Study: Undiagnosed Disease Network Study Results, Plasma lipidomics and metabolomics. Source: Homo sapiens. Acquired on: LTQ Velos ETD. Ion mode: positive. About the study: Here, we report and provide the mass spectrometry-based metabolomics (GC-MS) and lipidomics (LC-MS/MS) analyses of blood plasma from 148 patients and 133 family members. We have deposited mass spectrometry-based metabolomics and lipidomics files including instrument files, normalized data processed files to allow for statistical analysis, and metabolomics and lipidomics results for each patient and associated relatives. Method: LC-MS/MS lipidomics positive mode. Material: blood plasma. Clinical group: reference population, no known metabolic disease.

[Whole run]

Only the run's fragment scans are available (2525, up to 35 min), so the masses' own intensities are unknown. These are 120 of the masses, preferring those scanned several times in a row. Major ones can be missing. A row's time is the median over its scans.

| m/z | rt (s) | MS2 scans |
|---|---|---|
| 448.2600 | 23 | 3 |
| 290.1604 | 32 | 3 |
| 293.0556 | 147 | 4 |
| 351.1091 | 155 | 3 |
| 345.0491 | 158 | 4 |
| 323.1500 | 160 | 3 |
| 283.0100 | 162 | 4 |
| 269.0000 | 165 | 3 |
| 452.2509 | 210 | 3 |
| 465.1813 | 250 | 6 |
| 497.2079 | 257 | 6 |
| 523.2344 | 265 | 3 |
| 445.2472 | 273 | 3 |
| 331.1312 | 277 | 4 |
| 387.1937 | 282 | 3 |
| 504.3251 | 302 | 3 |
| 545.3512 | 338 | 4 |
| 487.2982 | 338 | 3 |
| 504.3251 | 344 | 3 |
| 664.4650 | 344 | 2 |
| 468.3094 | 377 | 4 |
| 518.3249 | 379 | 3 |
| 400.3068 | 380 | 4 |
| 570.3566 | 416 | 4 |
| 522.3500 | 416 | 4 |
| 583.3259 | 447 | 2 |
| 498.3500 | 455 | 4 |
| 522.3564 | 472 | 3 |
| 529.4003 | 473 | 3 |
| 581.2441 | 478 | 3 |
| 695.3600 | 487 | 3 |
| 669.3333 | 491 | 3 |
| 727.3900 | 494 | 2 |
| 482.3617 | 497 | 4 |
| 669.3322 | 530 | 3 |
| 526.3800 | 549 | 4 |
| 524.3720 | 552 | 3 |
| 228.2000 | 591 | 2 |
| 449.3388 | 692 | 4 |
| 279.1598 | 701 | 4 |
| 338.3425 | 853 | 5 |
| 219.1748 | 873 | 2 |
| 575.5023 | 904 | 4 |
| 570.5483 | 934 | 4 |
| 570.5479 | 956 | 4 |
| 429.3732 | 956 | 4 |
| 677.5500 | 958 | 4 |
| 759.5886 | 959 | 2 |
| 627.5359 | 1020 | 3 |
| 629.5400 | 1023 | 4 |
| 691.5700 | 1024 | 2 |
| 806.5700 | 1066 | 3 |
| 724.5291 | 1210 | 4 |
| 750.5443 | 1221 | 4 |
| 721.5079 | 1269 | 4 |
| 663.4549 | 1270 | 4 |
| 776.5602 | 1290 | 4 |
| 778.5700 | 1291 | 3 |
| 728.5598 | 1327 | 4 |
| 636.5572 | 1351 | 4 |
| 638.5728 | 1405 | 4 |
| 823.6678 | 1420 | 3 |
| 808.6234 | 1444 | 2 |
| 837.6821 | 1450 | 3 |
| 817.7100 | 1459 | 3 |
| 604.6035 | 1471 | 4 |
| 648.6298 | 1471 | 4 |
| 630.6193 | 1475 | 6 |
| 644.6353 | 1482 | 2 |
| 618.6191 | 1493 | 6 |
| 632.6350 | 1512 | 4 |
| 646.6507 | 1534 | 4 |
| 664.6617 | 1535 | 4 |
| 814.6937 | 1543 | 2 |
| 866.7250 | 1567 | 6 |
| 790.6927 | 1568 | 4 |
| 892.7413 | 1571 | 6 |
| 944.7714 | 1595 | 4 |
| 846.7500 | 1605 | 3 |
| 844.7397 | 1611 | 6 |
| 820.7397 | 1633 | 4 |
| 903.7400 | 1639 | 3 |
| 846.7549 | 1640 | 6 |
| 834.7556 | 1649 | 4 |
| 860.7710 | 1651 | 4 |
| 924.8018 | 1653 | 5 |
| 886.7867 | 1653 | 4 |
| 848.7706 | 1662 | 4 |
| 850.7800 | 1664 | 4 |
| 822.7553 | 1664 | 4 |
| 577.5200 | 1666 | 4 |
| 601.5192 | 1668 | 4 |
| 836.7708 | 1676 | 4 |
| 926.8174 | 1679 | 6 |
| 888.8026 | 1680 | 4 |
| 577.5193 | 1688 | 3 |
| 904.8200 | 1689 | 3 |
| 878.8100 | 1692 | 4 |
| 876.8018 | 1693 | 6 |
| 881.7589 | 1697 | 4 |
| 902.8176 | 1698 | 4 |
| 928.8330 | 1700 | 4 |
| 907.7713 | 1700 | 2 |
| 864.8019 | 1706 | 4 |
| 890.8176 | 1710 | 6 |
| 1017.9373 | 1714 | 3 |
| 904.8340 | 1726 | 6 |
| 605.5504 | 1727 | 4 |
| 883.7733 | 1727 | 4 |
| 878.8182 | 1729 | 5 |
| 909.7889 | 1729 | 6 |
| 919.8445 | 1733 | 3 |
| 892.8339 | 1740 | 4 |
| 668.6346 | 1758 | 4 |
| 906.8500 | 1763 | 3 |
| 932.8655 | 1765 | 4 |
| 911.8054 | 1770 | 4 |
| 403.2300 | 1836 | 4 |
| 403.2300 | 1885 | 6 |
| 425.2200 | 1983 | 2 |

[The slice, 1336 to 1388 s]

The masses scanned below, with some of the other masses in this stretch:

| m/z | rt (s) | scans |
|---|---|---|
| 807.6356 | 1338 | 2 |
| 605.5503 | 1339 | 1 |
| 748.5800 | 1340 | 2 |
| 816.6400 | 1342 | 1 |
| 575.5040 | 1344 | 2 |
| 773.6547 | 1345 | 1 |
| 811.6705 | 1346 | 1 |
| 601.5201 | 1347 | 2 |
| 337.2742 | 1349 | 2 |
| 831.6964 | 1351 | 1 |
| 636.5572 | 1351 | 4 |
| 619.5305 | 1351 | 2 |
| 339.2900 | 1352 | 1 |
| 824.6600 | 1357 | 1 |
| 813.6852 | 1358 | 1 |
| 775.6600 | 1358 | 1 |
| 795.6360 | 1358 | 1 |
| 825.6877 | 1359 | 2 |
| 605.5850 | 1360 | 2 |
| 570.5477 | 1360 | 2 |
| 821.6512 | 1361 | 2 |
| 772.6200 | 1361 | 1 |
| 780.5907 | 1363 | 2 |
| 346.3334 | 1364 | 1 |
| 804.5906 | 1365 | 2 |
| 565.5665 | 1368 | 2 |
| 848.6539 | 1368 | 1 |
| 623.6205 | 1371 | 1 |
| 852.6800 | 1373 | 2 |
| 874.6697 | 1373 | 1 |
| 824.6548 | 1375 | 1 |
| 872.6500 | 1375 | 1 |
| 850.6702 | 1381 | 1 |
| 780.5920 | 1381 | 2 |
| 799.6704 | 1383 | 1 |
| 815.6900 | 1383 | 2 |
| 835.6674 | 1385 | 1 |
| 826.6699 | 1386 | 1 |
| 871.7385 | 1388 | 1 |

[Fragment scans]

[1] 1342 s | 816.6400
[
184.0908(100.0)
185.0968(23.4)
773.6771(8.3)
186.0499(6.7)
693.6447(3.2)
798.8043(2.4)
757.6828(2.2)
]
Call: Best ion formula, uncertain: C46H89NO8P+. What was isolated is the M+2 isotope of that ion.

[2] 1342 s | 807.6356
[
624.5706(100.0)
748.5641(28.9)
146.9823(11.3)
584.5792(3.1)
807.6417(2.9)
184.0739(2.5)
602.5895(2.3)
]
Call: A weak lead: SM 40:2;O2, C45H89N2O6P, [M+Na]+.
Assigned peaks:
  807.6417 = precursor
  748.5641 = C42H80NNaO6P+ (C3H9N lost)
  146.9823 = C2H5NaO4P+

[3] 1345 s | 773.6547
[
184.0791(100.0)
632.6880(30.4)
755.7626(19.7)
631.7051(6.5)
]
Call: Ion formula C44H90N2O6P+; adduct and structure open. This scan alone may not settle the call. Some main peaks are unassigned, so the spectrum may be mixed.

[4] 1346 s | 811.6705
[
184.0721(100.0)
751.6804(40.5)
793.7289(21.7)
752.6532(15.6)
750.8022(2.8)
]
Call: Best ion formula, uncertain: C47H92N2O6P+. This scan alone may not settle the call.

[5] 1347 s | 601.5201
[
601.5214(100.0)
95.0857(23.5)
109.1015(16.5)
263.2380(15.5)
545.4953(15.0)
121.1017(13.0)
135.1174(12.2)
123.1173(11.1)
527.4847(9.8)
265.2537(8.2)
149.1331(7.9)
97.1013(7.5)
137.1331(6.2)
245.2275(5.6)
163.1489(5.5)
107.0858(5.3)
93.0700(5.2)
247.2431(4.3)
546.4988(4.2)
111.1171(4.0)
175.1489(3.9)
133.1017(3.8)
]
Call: Best ion formula, uncertain: C39H69O4+.
Assigned peaks:
  601.5214 = precursor
  545.4953 = C36H65O3+ (C3H4O lost)
  527.4847 = C36H63O2+ (C3H6O2 lost)
  265.2537 = C18H33O+
  263.2380 = C18H31O+
  247.2431 = C18H31+
  245.2275 = C18H29+
  175.1489 = C13H19+
  163.1489 = C12H19+
  149.1331 = C11H17+
  137.1331 = C10H17+
  135.1174 = C10H15+
  133.1017 = C10H13+
  123.1173 = C9H15+
  121.1017 = C9H13+
  111.1171 = C8H15+
  109.1015 = C8H13+
  107.0858 = C8H11+
  97.1013 = C7H13+
  95.0857 = C7H11+
  93.0700 = C7H9+

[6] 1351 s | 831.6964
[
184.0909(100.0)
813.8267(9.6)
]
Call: Best ion formula, uncertain: C47H96N2O7P+. This scan alone may not settle the call. Some main peaks are unassigned, so the spectrum may be mixed.

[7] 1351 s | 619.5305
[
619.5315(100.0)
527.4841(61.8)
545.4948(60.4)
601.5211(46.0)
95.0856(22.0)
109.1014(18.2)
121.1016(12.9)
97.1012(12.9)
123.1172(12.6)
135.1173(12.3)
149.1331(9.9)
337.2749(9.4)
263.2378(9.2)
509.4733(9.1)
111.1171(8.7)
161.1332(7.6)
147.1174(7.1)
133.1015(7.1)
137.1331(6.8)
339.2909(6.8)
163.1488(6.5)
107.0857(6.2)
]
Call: C39H71O5+; most likely C39H70O5 as [M+H]+. No structure assigned.
Assigned peaks:
  619.5315 = precursor
  601.5211 = C39H69O4+ (H2O lost)
  545.4948 = C36H65O3+ (C3H6O2 lost)
  527.4841 = C36H63O2+ (C3H8O3 lost)
  509.4733 = C36H61O+
  339.2909 = C21H39O3+
  337.2749 = C21H37O3+
  263.2378 = C18H31O+
  163.1488 = C12H19+
  161.1332 = C12H17+
  149.1331 = C11H17+
  147.1174 = C11H15+
  137.1331 = C10H17+
  135.1173 = C10H15+
  133.1015 = C10H13+
  123.1172 = C9H15+
  121.1016 = C9H13+
  111.1171 = C8H15+
  109.1014 = C8H13+
  107.0857 = C8H11+
  97.1012 = C7H13+
  95.0856 = C7H11+

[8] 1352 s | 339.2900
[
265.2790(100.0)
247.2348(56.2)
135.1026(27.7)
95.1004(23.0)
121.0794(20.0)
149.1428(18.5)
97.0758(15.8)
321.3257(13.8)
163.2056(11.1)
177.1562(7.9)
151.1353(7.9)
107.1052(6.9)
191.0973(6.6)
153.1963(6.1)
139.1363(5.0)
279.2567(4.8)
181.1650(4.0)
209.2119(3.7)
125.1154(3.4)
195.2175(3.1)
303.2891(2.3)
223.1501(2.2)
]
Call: Best ion formula, uncertain: C21H39O3+. This scan alone may not settle the call. Some main peaks are unassigned, so the spectrum may be mixed.

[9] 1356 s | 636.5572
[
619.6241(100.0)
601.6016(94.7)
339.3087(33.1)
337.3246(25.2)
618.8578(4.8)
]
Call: Elutes with scan 7, and together they fit one molecule, C39H70O5, as [M+H]+ there and [M+NH4]+ here. So this ion is probably C39H74NO5+.

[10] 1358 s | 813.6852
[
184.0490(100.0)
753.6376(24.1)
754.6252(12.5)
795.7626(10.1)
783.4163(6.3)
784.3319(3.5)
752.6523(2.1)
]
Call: Best ion formula, uncertain: C47H94N2O6P+.

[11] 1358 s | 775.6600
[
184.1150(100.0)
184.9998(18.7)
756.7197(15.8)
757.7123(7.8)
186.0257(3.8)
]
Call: Best ion formula, uncertain: C44H90N2O6P+. What was isolated is the M+2 isotope of that ion.

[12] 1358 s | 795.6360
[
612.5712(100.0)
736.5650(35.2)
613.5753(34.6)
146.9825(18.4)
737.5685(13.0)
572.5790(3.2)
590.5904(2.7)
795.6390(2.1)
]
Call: C44H89N2NaO6P+; most likely C44H89N2O6P as [M+Na]+. No structure assigned. Class: Sphingolipids.
Assigned peaks:
  795.6390 = precursor
  736.5650 = C41H80NNaO6P+ (C3H9N lost)
  146.9825 = C2H5NaO4P+

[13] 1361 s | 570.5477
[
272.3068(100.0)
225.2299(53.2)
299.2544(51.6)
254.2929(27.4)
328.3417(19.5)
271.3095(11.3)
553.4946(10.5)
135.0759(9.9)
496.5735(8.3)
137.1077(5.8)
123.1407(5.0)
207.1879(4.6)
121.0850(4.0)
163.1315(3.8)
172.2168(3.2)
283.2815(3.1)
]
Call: Best ion formula, uncertain: C35H72NO4+. This scan alone may not settle the call.

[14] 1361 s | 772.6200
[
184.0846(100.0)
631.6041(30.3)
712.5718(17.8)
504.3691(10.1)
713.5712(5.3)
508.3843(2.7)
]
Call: Best ion formula, uncertain: C44H87NO7P+. This scan alone may not settle the call.

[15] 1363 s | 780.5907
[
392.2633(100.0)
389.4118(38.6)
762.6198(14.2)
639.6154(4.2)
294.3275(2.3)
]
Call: Best ion formula, uncertain: C45H83NO7P+. Class: Glycerophospholipids.

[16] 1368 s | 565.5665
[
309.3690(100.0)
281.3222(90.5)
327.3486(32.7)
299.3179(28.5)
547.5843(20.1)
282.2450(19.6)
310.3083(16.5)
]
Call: Ion formula C36H73N2O2+; adduct and structure open. This scan alone may not settle the call.

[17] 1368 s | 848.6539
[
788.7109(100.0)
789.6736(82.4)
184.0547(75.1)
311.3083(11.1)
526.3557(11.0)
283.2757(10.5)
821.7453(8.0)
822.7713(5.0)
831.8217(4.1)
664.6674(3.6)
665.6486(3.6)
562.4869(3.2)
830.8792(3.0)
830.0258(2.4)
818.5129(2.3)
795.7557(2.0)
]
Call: Best ion formula, uncertain: C50H91NO7P+. This scan alone may not settle the call. Some main peaks are unassigned, so the spectrum may be mixed.

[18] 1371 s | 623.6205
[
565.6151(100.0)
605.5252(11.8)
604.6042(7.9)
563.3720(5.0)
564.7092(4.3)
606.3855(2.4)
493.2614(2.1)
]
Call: Reads as inorganic or metal-containing ion. This scan alone may not settle the call.

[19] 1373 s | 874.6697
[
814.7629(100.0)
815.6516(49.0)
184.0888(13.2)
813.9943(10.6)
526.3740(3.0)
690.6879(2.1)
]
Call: Best ion formula, uncertain: C52H93NO7P+. This scan alone may not settle the call. Some main peaks are unassigned, so the spectrum may be mixed.

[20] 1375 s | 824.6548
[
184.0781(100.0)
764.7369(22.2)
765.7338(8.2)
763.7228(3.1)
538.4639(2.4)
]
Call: Best ion formula, uncertain: C48H91NO7P+. Some main peaks are unassigned, so the spectrum may be mixed.

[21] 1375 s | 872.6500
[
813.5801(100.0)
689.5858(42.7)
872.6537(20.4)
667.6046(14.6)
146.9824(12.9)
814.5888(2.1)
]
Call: C50H92NNaO7P+; most likely C50H92NO7P as [M+Na]+. No structure assigned. Class: Glycerophospholipids.
Assigned peaks:
  872.6537 = precursor
  813.5801 = C47H83NaO7P+ (C3H9N lost)
  667.6046 = C45H79O3+
  146.9824 = C2H5NaO4P+

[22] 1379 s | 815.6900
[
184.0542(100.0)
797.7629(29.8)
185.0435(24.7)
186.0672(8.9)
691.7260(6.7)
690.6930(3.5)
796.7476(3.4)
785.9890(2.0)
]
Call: Best ion formula, uncertain: C47H94N2O6P+. What was isolated is the M+2 isotope of that ion.

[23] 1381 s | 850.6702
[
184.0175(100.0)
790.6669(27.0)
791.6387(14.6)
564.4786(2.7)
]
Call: Best ion formula, uncertain: C50H93NO7P+. This scan alone may not settle the call.

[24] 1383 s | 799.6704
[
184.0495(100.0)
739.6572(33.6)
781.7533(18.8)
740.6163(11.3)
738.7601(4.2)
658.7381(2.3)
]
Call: Likely the lipid SM 41:2;O2 (C46H91N2O6P, [M+H]+). This scan alone may not settle the call.

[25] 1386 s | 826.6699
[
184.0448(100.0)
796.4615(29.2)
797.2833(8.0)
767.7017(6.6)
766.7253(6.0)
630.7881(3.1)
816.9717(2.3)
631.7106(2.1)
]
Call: Best ion formula, uncertain: C48H93NO7P+.

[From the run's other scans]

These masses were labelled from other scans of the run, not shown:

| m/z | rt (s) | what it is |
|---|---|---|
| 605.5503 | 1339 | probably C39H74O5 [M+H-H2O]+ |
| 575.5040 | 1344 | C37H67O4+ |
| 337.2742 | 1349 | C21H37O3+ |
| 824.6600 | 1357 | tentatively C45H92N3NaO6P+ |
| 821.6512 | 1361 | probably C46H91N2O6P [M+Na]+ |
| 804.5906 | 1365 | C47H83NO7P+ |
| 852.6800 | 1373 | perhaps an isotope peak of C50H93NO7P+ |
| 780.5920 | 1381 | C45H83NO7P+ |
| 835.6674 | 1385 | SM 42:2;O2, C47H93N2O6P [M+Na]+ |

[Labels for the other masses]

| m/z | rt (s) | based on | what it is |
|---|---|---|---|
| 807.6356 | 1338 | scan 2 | tentatively SM 40:2;O2, C45H89N2O6P [M+Na]+ |
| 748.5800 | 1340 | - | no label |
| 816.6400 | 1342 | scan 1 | perhaps an isotope peak of C46H89NO8P+ |
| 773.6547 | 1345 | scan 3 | probably C44H90N2O6P+ (the spectrum may be mixed) |
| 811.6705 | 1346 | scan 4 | tentatively C47H92N2O6P+ |
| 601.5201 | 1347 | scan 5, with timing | probably [M+H-H2O]+ of the molecule that gives 619.5305 (C39H70O5) |
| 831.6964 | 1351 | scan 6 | tentatively C47H96N2O7P+ (the spectrum may be mixed) |
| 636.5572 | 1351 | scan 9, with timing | probably [M+NH4]+ of the molecule that gives 619.5305 (C39H70O5) |
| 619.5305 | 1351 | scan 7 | probably C39H70O5 [M+H]+ |
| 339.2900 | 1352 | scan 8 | tentatively C21H39O3+ (the spectrum may be mixed) |
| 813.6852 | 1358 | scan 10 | tentatively C47H94N2O6P+ |
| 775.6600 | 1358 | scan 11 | perhaps an isotope peak of C44H90N2O6P+ |
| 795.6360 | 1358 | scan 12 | probably C44H89N2O6P [M+Na]+ |
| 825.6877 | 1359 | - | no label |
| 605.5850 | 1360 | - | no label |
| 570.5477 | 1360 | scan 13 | tentatively C35H72NO4+ |
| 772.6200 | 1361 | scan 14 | tentatively C44H87NO7P+ |
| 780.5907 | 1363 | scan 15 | tentatively C45H83NO7P+ |
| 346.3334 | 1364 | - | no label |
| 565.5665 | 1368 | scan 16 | probably C36H73N2O2+ |
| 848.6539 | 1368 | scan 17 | tentatively C50H91NO7P+ (the spectrum may be mixed) |
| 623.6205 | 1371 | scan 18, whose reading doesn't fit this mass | no label |
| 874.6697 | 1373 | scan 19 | tentatively C52H93NO7P+ (the spectrum may be mixed) |
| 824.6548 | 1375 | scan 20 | tentatively C48H91NO7P+ (the spectrum may be mixed) |
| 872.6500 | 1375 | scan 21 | probably C50H92NO7P [M+Na]+ |
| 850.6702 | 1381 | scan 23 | tentatively C50H93NO7P+ |
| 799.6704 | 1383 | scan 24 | likely SM 41:2;O2, C46H91N2O6P [M+H]+ |
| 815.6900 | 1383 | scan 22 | perhaps an isotope peak of C47H94N2O6P+ |
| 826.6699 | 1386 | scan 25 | tentatively C48H93NO7P+ |
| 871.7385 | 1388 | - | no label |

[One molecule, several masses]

- At 1351 s, 3 masses probably come from one molecule, C39H70O5: 619.5305 [M+H]+, 636.5572 [M+NH4]+ and 601.5201 [M+H-H2O]+.